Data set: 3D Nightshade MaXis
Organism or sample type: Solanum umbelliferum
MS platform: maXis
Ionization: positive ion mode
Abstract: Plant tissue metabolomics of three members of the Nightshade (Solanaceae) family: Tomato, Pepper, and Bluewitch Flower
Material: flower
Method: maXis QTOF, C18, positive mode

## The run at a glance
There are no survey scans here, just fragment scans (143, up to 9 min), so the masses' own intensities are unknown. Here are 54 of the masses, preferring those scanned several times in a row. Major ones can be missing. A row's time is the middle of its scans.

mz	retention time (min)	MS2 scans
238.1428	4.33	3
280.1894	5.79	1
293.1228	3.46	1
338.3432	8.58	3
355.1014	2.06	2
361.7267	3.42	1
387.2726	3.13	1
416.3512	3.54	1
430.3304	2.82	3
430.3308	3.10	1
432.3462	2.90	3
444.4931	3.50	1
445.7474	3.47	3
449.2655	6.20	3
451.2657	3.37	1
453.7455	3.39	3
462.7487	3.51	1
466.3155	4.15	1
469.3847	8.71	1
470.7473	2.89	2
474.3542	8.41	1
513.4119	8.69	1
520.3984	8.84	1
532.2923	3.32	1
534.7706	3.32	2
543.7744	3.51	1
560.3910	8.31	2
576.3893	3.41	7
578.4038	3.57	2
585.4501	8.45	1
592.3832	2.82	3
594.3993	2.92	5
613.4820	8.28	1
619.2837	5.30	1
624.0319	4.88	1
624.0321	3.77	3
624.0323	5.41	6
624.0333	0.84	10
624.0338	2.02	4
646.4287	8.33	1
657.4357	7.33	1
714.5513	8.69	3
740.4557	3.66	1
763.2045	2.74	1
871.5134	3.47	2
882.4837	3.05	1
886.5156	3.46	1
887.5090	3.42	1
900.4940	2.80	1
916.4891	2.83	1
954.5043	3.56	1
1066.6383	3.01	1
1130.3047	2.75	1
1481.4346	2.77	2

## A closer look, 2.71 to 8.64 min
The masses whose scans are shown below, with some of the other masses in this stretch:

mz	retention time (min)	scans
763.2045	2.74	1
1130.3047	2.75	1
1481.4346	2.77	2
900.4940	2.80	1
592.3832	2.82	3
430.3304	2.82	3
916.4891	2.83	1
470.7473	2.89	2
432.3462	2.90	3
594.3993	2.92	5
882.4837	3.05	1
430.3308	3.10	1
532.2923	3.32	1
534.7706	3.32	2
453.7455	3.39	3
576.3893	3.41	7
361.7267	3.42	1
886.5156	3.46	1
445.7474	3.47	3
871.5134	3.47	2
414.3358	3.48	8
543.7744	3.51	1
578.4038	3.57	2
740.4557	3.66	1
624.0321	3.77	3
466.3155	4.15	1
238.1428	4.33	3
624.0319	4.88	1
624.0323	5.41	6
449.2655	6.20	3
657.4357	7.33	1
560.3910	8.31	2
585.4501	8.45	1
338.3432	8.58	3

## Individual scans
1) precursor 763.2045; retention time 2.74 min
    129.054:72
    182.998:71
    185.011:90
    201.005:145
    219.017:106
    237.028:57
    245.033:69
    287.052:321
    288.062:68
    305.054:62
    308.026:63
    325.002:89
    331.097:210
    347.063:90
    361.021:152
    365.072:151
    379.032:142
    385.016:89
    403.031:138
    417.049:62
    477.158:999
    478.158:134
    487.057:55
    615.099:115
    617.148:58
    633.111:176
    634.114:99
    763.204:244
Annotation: [M+Na]+ of C33H40O19; a weak lead is Kaempferol 3-(2''-rhamnosylrutinoside), CC1OC(OC2C(OCC3OC(Oc4c(-c5ccc(O)cc5)oc5cc(O)cc(O)c5c4=O)C(O)C(O)C3O)OC(C)C(O)C2O)C(O)C(O)C1O or something close to it. Estimated probability 0.51.
Fragment ions:
- m/z 129.054 C6H9O3+
- m/z 287.052 C13H12NaO6+
- m/z 331.097 C21H15O4+
- m/z 347.063 C13H15O11+
- m/z 615.099 C26H24NaO16+
- m/z 617.148 C27H30NaO15+
- m/z 633.111 C26H26NaO17+
- m/z 763.204 precursor

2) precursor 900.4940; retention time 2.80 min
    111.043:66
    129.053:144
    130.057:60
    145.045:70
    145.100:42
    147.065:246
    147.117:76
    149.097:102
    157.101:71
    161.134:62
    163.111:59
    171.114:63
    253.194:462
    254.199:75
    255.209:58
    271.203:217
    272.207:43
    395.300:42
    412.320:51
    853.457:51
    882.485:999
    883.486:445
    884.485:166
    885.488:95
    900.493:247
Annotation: [M+H]+ of C45H73NO17; a weak lead is CC1CNC2(OC3CC4C5CC=C6CC(OC7OC(CO)C(O)C(OC8OC(CO)C(O)C(O)C8O)C7OC7OC(C)C(O)C(O)C7O)CCC6(C)C5CCC4(C)C3C2C)C(O)C1 or something close to it. Estimated probability 0.52. Class: Steroids and steroid derivatives.
Fragment ions:
- m/z 111.043 C6H7O2+
- m/z 129.053 C6H9O3+
- m/z 145.100 C11H13+
- m/z 147.065 C6H11O4+
- m/z 149.097 C10H13O+
- m/z 157.101 C12H13+
- m/z 161.134 C12H17+
- m/z 163.111 C11H15O+
- m/z 253.194 C19H25+
- m/z 255.209 C19H27+
- m/z 395.300 C20H43O7+
- m/z 412.320 C27H42NO2+
- m/z 853.457 C44H69O16+ loss of CH5NO
- m/z 882.485 C45H72NO16+ loss of H2O
- m/z 900.493 precursor

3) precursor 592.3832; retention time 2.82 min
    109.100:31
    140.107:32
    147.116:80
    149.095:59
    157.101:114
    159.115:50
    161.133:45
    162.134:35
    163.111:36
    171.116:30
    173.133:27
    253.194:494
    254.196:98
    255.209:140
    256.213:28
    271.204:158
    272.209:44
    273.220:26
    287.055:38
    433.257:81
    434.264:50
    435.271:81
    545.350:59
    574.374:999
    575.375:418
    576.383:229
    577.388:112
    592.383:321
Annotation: Likely formula C33H53NO8 ([M+H]+, ion C33H54NO8+). Estimated probability 0.74. Class: Steroids and steroid derivatives.
Fragment ions:
- m/z 149.095 C10H13O+
- m/z 157.101 C12H13+
- m/z 161.133 C12H17+
- m/z 253.194 C19H25+
- m/z 255.209 C19H27+
- m/z 271.204 C19H27O+
- m/z 433.257 C25H37O6+
- m/z 435.271 C25H39O6+
- m/z 545.350 C32H49O7+ loss of CH5NO
- m/z 574.374 C33H52NO7+ loss of H2O
- m/z 592.383 precursor

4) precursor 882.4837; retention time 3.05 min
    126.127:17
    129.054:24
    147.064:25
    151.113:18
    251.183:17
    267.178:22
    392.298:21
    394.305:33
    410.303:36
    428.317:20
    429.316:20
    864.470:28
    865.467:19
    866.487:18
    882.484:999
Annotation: Best ion formula, uncertain: C45H72NO16+. This scan alone may not settle the call. Estimated probability 0.77.
Fragment ions:
- m/z 126.127 C8H16N+
- m/z 129.054 C6H9O3+
- m/z 147.064 C6H11O4+
- m/z 151.113 C10H15O+
- m/z 251.183 C12H27O5+
- m/z 267.178 C12H27O6+
- m/z 392.298 C20H42NO6+
- m/z 410.303 C27H40NO2+
- m/z 428.317 C27H42NO3+
- m/z 429.316 C31H41O+
- m/z 864.470 C45H70NO15+ loss of H2O
- m/z 882.484 precursor

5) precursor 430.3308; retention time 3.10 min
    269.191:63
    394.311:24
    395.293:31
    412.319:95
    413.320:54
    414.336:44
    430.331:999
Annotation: The ion is C27H44NO3+. Estimated probability 0.97.
Fragment ions:
- m/z 269.191 C19H25O+
- m/z 394.311 C27H40NO+ loss of 2 H2O
- m/z 395.293 C27H39O2+ loss of H2O + NH3
- m/z 412.319 C27H42NO2+ loss of H2O
- m/z 430.331 precursor

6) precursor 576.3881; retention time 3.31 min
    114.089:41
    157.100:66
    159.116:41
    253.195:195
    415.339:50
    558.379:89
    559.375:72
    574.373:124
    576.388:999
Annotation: The ion is C33H54NO7+. Estimated probability 0.97. Class: Steroids and steroid derivatives.
Fragment ions:
- m/z 157.100 C12H13+
- m/z 159.116 C12H15+
- m/z 253.195 C19H25+
- m/z 558.379 C33H52NO6+ loss of H2O
- m/z 576.388 precursor

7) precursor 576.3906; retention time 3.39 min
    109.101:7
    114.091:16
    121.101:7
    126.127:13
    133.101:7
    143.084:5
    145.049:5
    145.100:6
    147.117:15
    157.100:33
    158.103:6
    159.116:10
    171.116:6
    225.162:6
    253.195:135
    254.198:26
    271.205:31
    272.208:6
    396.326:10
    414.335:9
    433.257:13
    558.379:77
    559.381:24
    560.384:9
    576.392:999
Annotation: [M+H]+ of C33H53NO7; a weak lead is 3beta-{O-glucopyranosyloxy}-22alphaN-spirosol-5-ene, CC1CCC2(NC1)OC1CC3C4CC=C5CC(OC6OC(CO)C(O)C(O)C6O)CCC5(C)C4CCC3(C)C1C2C or something close to it. Estimated probability 0.57. Class: Steroids and steroid derivatives.
Fragment ions:
- m/z 109.101 C8H13+
- m/z 114.091 C6H12NO+
- m/z 121.101 C9H13+
- m/z 126.127 C8H16N+
- m/z 133.101 C10H13+
- m/z 145.100 C11H13+
- m/z 157.100 C12H13+
- m/z 159.116 C12H15+
- m/z 171.116 C13H15+
- m/z 225.162 C17H21+
- m/z 253.195 C19H25+
- m/z 271.205 C19H27O+
- m/z 396.326 C27H42NO+
- m/z 414.335 C27H44NO2+
- m/z 433.257 C25H37O6+
- m/z 558.379 C33H52NO6+ loss of H2O
- m/z 576.392 precursor

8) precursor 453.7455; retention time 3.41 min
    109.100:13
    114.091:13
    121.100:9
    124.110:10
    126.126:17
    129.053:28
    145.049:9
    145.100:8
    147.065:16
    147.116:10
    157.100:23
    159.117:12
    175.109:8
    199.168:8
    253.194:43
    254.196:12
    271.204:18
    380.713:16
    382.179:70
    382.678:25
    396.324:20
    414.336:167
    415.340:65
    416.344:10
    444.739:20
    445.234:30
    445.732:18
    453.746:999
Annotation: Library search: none. No formula scored well. By mass alone: 159.117 C12H15+, 126.126 C8H16N+.

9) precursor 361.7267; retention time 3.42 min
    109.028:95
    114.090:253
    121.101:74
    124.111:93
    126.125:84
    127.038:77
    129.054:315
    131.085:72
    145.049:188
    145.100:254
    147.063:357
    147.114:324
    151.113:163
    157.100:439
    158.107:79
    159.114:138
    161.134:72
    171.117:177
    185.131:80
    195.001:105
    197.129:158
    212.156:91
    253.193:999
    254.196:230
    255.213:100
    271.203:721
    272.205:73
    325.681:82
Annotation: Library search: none. No formula scored well. By mass alone: 151.113 C10H15O+, 121.101 C9H13+.

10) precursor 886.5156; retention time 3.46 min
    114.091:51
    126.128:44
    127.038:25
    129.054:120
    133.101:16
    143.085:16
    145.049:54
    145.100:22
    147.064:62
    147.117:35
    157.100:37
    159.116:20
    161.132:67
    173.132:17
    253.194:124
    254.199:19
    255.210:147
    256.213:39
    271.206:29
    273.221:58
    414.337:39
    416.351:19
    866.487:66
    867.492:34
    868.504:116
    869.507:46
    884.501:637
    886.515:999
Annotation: Likely formula C45H75NO16 ([M+H]+, ion C45H76NO16+).

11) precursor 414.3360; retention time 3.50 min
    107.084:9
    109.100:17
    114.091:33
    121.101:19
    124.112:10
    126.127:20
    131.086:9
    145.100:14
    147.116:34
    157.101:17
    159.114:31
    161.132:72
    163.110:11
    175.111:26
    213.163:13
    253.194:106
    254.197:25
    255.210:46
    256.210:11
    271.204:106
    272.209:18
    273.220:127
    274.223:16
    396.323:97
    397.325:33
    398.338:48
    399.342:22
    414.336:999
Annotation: The ion is C27H44NO2+. Estimated probability 1.00.
Fragment ions:
- m/z 114.091 C6H12NO+
- m/z 121.101 C9H13+
- m/z 124.112 C8H14N+
- m/z 126.127 C8H16N+
- m/z 131.086 C10H11+
- m/z 145.100 C11H13+
- m/z 157.101 C12H13+
- m/z 161.132 C12H17+
- m/z 175.111 C12H15O+
- m/z 213.163 C16H21+
- m/z 253.194 C19H25+
- m/z 255.210 C19H27+
- m/z 271.204 C19H27O+
- m/z 273.220 C19H29O+
- m/z 396.323 C27H42NO+ loss of H2O
- m/z 414.336 precursor

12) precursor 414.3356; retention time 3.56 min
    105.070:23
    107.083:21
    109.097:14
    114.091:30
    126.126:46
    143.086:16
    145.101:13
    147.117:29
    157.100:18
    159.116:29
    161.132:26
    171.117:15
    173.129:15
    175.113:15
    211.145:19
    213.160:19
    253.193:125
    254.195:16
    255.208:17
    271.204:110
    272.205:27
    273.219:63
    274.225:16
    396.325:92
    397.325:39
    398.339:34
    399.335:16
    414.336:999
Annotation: Formula C27H43NO2, ion [M+H]+. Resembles Solasodine (CC1CCC2(NC1)OC1CC3C4CC=C5CC(O)CCC5(C)C4CCC3(C)C1C2C) but not peak for peak; possibly an isomer. (Steroids and steroid derivatives).
Fragment ions:
- m/z 157.100 C12H13+
- m/z 159.116 C12H15+
- m/z 171.117 C13H15+
- m/z 175.113 C12H15O+
- m/z 253.193 C19H25+
- m/z 271.204 C19H27O+
- m/z 396.325 C27H42NO+ loss of H2O
- m/z 414.336 precursor

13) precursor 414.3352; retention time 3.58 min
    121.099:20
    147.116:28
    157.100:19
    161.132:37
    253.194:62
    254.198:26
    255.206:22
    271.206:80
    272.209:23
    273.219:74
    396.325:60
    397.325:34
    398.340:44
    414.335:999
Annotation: Level 3: C27H43NO2 | [M+H]+ | Solasodine or isomer | CC1CCC2(NC1)OC1CC3C4CC=C5CC(O)CCC5(C)C4CCC3(C)C1C2C.
Fragment ions:
- m/z 253.194 C19H25+
- m/z 271.206 C19H27O+
- m/z 396.325 C27H42NO+ loss of H2O
- m/z 414.335 precursor

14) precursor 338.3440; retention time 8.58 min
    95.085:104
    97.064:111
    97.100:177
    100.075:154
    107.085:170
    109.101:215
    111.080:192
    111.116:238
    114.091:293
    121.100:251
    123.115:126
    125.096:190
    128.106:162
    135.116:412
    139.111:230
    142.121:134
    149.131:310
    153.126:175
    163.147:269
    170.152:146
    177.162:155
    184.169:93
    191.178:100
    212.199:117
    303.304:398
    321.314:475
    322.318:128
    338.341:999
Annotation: [M+H]+ of FA 22:1 amide, C22H43NO. Estimated probability 0.98.
Fragment ions:
- m/z 95.085 C7H11+
- m/z 97.064 C6H9O+
- m/z 97.100 C7H13+
- m/z 100.075 C5H10NO+
- m/z 107.085 C8H11+
- m/z 109.101 C8H13+
- m/z 111.080 C7H11O+
- m/z 111.116 C8H15+
- m/z 114.091 C6H12NO+
- m/z 121.100 C9H13+
- m/z 123.115 C9H15+
- m/z 125.096 C8H13O+
- m/z 128.106 C7H14NO+
- m/z 135.116 C10H15+
- m/z 139.111 C9H15O+
- m/z 142.121 C8H16NO+
- m/z 149.131 C11H17+
- m/z 163.147 C12H19+
- m/z 184.169 C11H22NO+
- m/z 212.199 C13H26NO+
- m/z 303.304 C22H39+ loss of H2O + NH3
- m/z 321.314 C22H41O+ loss of NH3
- m/z 338.341 precursor

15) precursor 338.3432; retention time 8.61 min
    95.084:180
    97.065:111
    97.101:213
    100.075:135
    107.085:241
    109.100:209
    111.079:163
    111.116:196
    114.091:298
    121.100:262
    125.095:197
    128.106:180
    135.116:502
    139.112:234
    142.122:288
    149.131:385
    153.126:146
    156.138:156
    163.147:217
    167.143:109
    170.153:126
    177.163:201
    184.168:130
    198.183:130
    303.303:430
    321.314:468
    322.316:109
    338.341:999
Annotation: [M+H]+ of FA 22:1 amide, C22H43NO. Estimated probability 0.98.
Fragment ions:
- m/z 95.084 C7H11+
- m/z 97.065 C6H9O+
- m/z 97.101 C7H13+
- m/z 100.075 C5H10NO+
- m/z 107.085 C8H11+
- m/z 109.100 C8H13+
- m/z 111.079 C7H11O+
- m/z 111.116 C8H15+
- m/z 114.091 C6H12NO+
- m/z 125.095 C8H13O+
- m/z 128.106 C7H14NO+
- m/z 135.116 C10H15+
- m/z 139.112 C9H15O+
- m/z 142.122 C8H16NO+
- m/z 149.131 C11H17+
- m/z 153.126 C10H17O+
- m/z 156.138 C9H18NO+
- m/z 163.147 C12H19+
- m/z 167.143 C11H19O+
- m/z 170.153 C10H20NO+
- m/z 177.163 C13H21+
- m/z 184.168 C11H22NO+
- m/z 303.303 C22H39+ loss of H2O + NH3
- m/z 321.314 C22H41O+ loss of NH3
- m/z 338.341 precursor

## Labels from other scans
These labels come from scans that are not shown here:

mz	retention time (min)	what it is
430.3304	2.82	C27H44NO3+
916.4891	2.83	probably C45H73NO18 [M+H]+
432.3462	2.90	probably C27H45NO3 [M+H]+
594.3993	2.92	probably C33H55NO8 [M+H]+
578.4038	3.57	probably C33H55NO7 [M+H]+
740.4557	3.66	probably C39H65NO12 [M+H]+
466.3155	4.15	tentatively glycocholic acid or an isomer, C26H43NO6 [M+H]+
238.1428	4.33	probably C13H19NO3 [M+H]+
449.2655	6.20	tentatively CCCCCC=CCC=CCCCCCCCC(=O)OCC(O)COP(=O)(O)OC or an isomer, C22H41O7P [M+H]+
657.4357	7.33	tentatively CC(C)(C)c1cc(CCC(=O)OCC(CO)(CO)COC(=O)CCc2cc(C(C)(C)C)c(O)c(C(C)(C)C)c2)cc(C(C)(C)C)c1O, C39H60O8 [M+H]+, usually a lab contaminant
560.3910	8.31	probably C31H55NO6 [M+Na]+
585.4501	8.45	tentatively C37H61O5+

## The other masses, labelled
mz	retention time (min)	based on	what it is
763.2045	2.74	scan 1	tentatively Kaempferol 3-(2''-rhamnosylrutinoside) or an isomer, C33H40O19 [M+Na]+
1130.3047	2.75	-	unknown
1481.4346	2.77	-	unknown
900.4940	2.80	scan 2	tentatively CC1CNC2(OC3CC4C5CC=C6CC(OC7OC(CO)C(O)C(OC8OC(CO)C(O)C(O)C8O)C7OC7OC(C)C(O)C(O)C7O)CCC6(C)C5CCC4(C)C3C2C)C(O)C1 or an isomer, C45H73NO17 [M+H]+
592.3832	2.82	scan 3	probably C33H53NO8 [M+H]+
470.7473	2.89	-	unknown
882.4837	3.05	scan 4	tentatively C45H72NO16+
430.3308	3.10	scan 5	C27H44NO3+
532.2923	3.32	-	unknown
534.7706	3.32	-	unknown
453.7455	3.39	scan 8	unknown
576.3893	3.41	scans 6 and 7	tentatively 3beta-{O-glucopyranosyloxy}-22alphaN-spirosol-5-ene or an isomer, C33H53NO7 [M+H]+
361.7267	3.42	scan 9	unknown
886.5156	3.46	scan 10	probably C45H75NO16 [M+H]+
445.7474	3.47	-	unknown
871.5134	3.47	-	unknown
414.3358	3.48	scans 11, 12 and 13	tentatively Solasodine or an isomer, C27H43NO2 [M+H]+
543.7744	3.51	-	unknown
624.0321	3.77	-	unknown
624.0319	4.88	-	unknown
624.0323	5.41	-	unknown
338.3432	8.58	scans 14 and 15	FA 22:1 amide, C22H43NO [M+H]+, usually a lab contaminant